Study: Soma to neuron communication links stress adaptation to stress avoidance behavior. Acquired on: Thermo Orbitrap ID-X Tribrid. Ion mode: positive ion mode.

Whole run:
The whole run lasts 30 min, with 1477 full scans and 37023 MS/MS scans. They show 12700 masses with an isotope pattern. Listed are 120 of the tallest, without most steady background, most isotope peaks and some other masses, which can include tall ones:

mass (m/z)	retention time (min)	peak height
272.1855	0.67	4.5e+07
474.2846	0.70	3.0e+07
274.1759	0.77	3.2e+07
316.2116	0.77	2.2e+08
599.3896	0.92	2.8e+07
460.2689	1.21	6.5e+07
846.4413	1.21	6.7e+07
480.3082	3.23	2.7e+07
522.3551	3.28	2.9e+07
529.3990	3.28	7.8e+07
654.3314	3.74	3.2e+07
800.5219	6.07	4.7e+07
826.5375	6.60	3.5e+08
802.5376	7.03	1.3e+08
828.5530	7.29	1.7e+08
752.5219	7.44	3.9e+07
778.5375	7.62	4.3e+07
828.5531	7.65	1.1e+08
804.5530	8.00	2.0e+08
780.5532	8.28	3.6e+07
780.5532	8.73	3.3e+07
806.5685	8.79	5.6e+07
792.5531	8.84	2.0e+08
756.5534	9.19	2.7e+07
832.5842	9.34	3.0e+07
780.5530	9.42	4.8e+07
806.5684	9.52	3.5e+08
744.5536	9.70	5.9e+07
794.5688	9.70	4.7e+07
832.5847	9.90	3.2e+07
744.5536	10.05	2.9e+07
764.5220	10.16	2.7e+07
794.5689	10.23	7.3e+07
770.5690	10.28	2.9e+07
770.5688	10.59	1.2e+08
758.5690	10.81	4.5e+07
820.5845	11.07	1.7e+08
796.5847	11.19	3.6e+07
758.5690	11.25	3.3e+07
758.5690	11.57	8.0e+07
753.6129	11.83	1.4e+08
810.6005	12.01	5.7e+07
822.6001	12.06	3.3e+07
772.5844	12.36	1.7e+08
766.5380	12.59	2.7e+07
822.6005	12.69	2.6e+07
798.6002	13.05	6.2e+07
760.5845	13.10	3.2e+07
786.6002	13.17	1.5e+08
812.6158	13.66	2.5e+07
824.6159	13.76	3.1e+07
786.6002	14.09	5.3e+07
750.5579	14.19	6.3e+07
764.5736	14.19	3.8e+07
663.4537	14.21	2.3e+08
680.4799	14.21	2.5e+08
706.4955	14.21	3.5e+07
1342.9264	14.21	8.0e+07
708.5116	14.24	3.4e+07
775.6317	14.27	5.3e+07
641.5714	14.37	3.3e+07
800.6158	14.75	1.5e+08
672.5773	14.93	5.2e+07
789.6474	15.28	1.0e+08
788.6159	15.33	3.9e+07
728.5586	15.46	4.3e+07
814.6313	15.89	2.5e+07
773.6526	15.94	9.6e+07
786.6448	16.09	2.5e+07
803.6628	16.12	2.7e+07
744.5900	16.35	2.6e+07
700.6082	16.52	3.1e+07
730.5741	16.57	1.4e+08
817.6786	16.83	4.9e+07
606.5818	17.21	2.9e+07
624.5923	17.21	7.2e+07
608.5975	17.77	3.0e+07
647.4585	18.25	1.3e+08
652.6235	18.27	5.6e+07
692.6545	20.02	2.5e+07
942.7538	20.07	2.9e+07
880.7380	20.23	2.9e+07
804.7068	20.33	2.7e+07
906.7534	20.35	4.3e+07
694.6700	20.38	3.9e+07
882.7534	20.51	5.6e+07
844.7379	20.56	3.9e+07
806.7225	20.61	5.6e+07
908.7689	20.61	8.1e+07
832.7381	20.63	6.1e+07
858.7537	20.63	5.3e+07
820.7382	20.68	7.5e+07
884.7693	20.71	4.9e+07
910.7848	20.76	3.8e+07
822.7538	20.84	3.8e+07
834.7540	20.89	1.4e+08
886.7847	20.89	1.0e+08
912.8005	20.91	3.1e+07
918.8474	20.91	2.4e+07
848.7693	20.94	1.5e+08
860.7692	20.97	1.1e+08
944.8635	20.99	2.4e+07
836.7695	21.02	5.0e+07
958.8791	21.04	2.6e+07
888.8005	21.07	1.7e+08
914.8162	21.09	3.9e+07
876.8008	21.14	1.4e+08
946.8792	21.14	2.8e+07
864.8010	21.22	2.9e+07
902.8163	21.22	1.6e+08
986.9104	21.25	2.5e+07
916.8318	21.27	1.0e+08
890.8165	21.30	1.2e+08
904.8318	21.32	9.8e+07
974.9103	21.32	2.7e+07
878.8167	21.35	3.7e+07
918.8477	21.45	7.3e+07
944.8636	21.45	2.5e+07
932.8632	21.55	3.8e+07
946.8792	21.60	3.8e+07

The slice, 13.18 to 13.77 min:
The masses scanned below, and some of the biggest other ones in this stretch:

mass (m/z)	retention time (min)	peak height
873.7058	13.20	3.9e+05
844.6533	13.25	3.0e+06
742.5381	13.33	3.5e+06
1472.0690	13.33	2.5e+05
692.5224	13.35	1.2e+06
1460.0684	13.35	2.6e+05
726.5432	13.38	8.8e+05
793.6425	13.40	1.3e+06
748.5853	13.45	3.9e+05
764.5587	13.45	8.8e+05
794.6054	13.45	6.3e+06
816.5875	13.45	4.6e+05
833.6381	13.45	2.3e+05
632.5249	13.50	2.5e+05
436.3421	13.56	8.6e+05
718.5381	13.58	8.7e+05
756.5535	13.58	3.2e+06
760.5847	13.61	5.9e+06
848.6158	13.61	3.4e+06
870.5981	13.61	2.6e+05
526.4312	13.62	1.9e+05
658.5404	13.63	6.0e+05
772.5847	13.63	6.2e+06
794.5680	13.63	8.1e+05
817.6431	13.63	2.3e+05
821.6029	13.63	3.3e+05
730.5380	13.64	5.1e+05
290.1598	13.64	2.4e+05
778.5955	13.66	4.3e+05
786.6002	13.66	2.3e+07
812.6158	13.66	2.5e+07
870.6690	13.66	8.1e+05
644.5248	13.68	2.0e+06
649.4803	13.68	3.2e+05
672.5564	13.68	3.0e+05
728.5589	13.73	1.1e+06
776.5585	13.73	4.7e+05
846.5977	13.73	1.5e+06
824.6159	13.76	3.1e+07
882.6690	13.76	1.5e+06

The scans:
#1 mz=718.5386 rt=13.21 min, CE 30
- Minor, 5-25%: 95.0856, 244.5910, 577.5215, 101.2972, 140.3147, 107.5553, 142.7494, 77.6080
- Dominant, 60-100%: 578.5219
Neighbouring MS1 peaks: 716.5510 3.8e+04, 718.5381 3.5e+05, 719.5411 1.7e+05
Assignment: Best ion formula, uncertain: C39H77NO8P+. This scan alone may not settle the call.

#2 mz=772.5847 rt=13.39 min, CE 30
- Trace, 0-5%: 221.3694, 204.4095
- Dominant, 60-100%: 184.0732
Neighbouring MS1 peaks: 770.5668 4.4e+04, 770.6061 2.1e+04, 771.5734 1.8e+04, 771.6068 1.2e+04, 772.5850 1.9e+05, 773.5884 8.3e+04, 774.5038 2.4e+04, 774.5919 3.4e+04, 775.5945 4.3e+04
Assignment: C43H83NO8P+; most likely C43H82NO8P as [M+H]+. No structure assigned. (p = 0.84). Class: Glycerophospholipids. This scan alone may not settle the call.
Fragment ions: 184.0732 = C5H15NO4P+

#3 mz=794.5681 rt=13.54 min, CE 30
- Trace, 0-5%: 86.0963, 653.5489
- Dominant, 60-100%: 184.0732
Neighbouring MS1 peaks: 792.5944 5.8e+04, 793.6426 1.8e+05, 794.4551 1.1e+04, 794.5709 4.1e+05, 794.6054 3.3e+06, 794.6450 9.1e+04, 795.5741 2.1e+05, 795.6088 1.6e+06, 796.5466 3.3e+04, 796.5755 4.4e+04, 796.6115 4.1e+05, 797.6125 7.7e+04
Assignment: Best ion formula, uncertain: C43H82NNaO8P+. (p = 0.88) Class: Glycerophospholipids. This ion alone may not settle the call. The spectrum may be mixed.

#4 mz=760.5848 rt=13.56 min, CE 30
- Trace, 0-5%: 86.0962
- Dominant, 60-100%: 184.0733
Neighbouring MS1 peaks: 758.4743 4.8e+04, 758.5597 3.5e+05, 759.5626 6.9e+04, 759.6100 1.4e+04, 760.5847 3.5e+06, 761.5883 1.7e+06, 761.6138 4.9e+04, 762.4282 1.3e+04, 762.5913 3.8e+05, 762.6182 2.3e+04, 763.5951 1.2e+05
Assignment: C42H83NO8P+; most likely C42H82NO8P as [M+H]+. No structure assigned. (p = 0.94).
Fragment ions: 184.0733 = C5H15NO4P+

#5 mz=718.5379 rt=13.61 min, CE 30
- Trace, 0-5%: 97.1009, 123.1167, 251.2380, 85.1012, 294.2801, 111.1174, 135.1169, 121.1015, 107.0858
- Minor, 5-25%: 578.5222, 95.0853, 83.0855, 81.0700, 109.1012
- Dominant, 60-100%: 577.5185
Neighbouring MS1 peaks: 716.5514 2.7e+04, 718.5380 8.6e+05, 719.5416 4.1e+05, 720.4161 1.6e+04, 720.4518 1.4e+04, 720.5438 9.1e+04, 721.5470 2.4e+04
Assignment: Level 3: PE 34:1 | C39H76NO8P | [M+H]+.
Fragment ions: 577.5185 = C37H69O4+ | 123.1167 = C9H15+ | 109.1012 = C8H13+ | 97.1009 = C7H13+ | 95.0853 = C7H11+ | 83.0855 = C6H11+ | 81.0700 = C6H9+

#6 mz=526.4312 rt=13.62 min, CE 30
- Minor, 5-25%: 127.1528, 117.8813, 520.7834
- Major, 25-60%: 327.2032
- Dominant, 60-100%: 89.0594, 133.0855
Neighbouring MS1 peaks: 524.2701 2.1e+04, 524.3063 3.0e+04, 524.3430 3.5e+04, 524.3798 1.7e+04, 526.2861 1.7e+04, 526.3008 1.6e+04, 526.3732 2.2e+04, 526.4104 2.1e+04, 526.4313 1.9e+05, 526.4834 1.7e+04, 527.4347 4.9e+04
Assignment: C27H60NO8+; most likely C27H56O8 as [M+NH4]+. No structure assigned. (p = 0.96)

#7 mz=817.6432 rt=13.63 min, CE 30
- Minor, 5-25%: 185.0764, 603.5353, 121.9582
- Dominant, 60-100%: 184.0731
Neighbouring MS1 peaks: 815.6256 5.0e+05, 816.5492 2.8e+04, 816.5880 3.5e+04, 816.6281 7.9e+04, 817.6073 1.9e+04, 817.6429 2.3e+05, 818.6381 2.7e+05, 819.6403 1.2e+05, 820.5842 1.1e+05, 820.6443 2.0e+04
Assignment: Best ion formula, uncertain: C45H90N2O8P+.
Fragment ions: 603.5353 = C39H71O4+ | 184.0731 = C5H15NO4P+

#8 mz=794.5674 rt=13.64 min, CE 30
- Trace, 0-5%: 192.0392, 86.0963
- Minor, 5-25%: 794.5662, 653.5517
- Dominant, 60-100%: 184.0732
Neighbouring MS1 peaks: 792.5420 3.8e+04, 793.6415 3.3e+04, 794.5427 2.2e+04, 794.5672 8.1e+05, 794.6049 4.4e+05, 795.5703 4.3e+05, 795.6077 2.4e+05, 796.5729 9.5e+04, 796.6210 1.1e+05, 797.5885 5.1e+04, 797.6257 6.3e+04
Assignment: Composition C43H82NNaO8P+; not identified further. This ion alone may not settle the call. (p = 0.94)

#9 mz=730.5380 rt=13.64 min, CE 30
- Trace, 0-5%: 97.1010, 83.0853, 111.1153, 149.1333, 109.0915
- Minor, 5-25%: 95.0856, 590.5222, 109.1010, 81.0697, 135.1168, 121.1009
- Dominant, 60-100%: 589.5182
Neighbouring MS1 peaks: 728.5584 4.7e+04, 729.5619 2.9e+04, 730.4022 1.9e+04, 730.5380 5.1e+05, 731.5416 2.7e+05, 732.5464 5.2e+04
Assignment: Level 3: PE 35:2 | C40H76NO8P | [M+H]+.
Fragment ions: 589.5182 = C38H69O4+ | 135.1168 = C10H15+ | 121.1009 = C9H13+ | 109.1010 = C8H13+ | 97.1010 = C7H13+ | 95.0856 = C7H11+ | 83.0853 = C6H11+ | 81.0697 = C6H9+

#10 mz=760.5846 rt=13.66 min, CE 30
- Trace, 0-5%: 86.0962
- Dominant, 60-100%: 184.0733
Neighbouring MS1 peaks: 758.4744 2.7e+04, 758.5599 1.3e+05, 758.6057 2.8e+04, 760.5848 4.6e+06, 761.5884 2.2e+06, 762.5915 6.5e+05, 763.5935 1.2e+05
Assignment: C42H83NO8P+; most likely C42H82NO8P as [M+H]+. No structure assigned. (p = 0.94).
Fragment ions: 184.0733 = C5H15NO4P+

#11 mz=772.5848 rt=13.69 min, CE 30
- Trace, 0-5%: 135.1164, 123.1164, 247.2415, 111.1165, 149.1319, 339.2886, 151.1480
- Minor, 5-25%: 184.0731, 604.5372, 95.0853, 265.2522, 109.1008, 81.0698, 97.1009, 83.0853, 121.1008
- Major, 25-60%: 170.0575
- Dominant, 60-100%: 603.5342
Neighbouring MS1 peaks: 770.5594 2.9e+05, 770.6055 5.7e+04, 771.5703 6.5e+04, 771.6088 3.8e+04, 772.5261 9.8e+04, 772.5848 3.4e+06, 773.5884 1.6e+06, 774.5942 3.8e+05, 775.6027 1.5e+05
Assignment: C43H83NO8P+; most likely C43H82NO8P as [M+H]+. No structure assigned. (p = 0.99).
Chance of each structure for C43H82NO8P [M+H]+: CCCCCCCCC=CCCCCCCCC(=O)OCC(COP(=O)(O)OCCN(C)C)OC(=O)CCCCCCCC=CCCCCCCCC 0.12 | none of these 0.88
Fragment ions: 603.5342 = C39H71O4+ | 265.2522 = C18H33O+ | 184.0731 = C5H15NO4P+ | 170.0575 = C4H13NO4P+ | 135.1164 = C10H15+ | 121.1008 = C9H13+ | 109.1008 = C8H13+ | 97.1009 = C7H13+ | 95.0853 = C7H11+ | 83.0853 = C6H11+ | 81.0698 = C6H9+

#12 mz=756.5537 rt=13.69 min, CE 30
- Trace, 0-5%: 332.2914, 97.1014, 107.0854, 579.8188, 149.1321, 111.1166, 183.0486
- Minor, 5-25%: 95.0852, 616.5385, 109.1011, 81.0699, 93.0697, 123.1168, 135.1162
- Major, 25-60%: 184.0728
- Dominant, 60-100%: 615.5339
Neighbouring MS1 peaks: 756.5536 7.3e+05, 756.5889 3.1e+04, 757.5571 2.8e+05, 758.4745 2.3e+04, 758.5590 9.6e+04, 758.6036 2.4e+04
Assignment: Composition C42H79NO8P+; not identified further. (p = 1.00).
Fragment ions: 615.5339 = C40H71O4+ | 184.0728 = C5H15NO4P+ | 135.1162 = C10H15+ | 123.1168 = C9H15+ | 109.1011 = C8H13+ | 97.1014 = C7H13+ | 95.0852 = C7H11+ | 93.0697 = C7H9+ | 81.0699 = C6H9+

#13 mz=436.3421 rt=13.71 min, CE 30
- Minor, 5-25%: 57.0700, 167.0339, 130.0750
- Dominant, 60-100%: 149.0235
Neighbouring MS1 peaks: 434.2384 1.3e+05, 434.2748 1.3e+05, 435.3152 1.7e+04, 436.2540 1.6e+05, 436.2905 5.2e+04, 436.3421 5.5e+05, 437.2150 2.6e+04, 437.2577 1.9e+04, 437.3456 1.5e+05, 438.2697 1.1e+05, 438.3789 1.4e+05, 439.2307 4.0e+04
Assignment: C26H46NO4+; most likely C26H42O4 as [M+NH4]+. No structure assigned. (p = 0.97).
Chance of each structure for C26H42O4 [M+NH4]+: Dinonyl phthalate, CCCCCCCCCOC(=O)c1ccccc1C(=O)OCCCCCCCCC 0.10 | bis(2-ethylheptyl) benzene-1,2-dicarboxylate, CCCCCC(CC)COC(=O)c1ccccc1C(=O)OCC(CC)CCCCC 0.05 | Di(2,6-dimethyl-4-heptyl) phthalate, CC(C)CC(CC(C)C)OC(=O)c1ccccc1C(=O)OC(CC(C)C)CC(C)C 0.05 | dinonan-2-yl benzene-1,3-dicarboxylate, CCCCCCCC(C)OC(=O)c1cccc(C(=O)OC(C)CCCCCCC)c1 0.04 | none of these 0.76
Fragment ions: 167.0339 = C8H7O4+ | 149.0235 = C8H5O3+ | 57.0700 = C4H9+

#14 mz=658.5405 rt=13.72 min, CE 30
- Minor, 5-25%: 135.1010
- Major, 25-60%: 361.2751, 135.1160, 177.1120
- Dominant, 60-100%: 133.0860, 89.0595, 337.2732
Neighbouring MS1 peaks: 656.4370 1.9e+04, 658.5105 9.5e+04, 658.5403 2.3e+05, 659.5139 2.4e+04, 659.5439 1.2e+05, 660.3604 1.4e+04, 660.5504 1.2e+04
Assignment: Composition C41H72NO5+; not identified further. (p = 0.98). Class: Glycerolipids.
Fragment ions: 361.2751 = C26H35N+• | 337.2732 = C21H37O3+ | 135.1160 = C10H15+ | 135.1010 = C6H15O3+

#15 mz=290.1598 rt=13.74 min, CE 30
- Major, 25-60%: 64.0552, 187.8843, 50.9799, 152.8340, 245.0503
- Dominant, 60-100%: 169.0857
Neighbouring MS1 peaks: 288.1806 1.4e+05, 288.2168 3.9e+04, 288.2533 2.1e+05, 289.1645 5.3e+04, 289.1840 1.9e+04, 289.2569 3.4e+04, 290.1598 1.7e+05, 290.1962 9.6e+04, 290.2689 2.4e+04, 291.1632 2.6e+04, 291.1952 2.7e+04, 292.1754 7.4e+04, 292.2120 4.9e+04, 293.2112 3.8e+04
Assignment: Composition C13H24NO6+; not identified further. This scan alone may not settle the call. Some main peaks are unassigned, so the spectrum may be mixed.

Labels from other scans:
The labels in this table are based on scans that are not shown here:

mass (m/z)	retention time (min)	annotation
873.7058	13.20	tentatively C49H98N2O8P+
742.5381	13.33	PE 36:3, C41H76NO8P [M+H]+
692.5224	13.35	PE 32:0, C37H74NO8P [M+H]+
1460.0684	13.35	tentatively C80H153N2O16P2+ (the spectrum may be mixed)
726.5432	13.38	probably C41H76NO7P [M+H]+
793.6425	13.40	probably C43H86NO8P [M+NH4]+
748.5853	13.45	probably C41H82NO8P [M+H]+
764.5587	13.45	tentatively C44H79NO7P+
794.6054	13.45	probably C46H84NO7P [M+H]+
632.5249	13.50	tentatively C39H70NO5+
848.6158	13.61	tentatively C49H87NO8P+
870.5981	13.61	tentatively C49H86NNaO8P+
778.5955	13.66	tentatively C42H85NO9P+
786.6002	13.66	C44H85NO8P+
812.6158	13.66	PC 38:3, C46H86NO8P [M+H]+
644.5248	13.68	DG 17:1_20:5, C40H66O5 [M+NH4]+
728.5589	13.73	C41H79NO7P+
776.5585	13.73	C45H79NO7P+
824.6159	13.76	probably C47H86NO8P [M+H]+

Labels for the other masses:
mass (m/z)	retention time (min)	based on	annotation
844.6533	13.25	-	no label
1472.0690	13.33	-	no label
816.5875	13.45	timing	probably [M+Na]+ of the molecule that gives 794.6054 (C46H84NO7P)
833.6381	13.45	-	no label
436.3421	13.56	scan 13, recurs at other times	probably C26H42O4 [M+NH4]+ (perhaps background, or a peak's tail)
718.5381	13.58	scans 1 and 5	PE 34:1, C39H76NO8P [M+H]+
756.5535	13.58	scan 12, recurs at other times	C42H79NO8P+ (perhaps background, or a peak's tail)
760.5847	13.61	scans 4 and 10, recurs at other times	probably C42H82NO8P [M+H]+ (perhaps background, or a peak's tail)
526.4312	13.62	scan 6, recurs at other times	probably C27H56O8 [M+NH4]+ (perhaps background, or a peak's tail)
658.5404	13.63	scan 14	C41H72NO5+
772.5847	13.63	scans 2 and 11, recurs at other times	probably C43H82NO8P [M+H]+ (perhaps background, or a peak's tail)
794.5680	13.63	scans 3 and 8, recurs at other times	tentatively C43H82NNaO8P+ (the spectrum may be mixed) (perhaps background, or a peak's tail)
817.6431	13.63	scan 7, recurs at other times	tentatively C45H90N2O8P+ (perhaps background, or a peak's tail)
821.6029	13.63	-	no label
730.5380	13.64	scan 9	PE 35:2, C40H76NO8P [M+H]+
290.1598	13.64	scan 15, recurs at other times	probably C13H24NO6+ (the spectrum may be mixed) (perhaps background, or a peak's tail)
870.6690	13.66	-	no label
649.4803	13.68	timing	probably [M+Na]+ of the molecule that gives 644.5248 (DG 17:1_20:5)
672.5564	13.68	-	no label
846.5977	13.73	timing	probably [M+Na]+ of the molecule that gives 824.6159 (C47H86NO8P)
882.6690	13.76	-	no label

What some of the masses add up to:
- At 13.45 min, 2 masses probably come from one molecule, C46H84NO7P: 794.6054 [M+H]+ and 816.5875 [M+Na]+.
- At 13.68 min, 2 masses probably come from one molecule, DG 17:1_20:5 (C40H66O5): 644.5248 [M+NH4]+ and 649.4803 [M+Na]+.
- At 13.76 min, 2 masses probably come from one molecule, C47H86NO8P: 824.6159 [M+H]+ and 846.5977 [M+Na]+.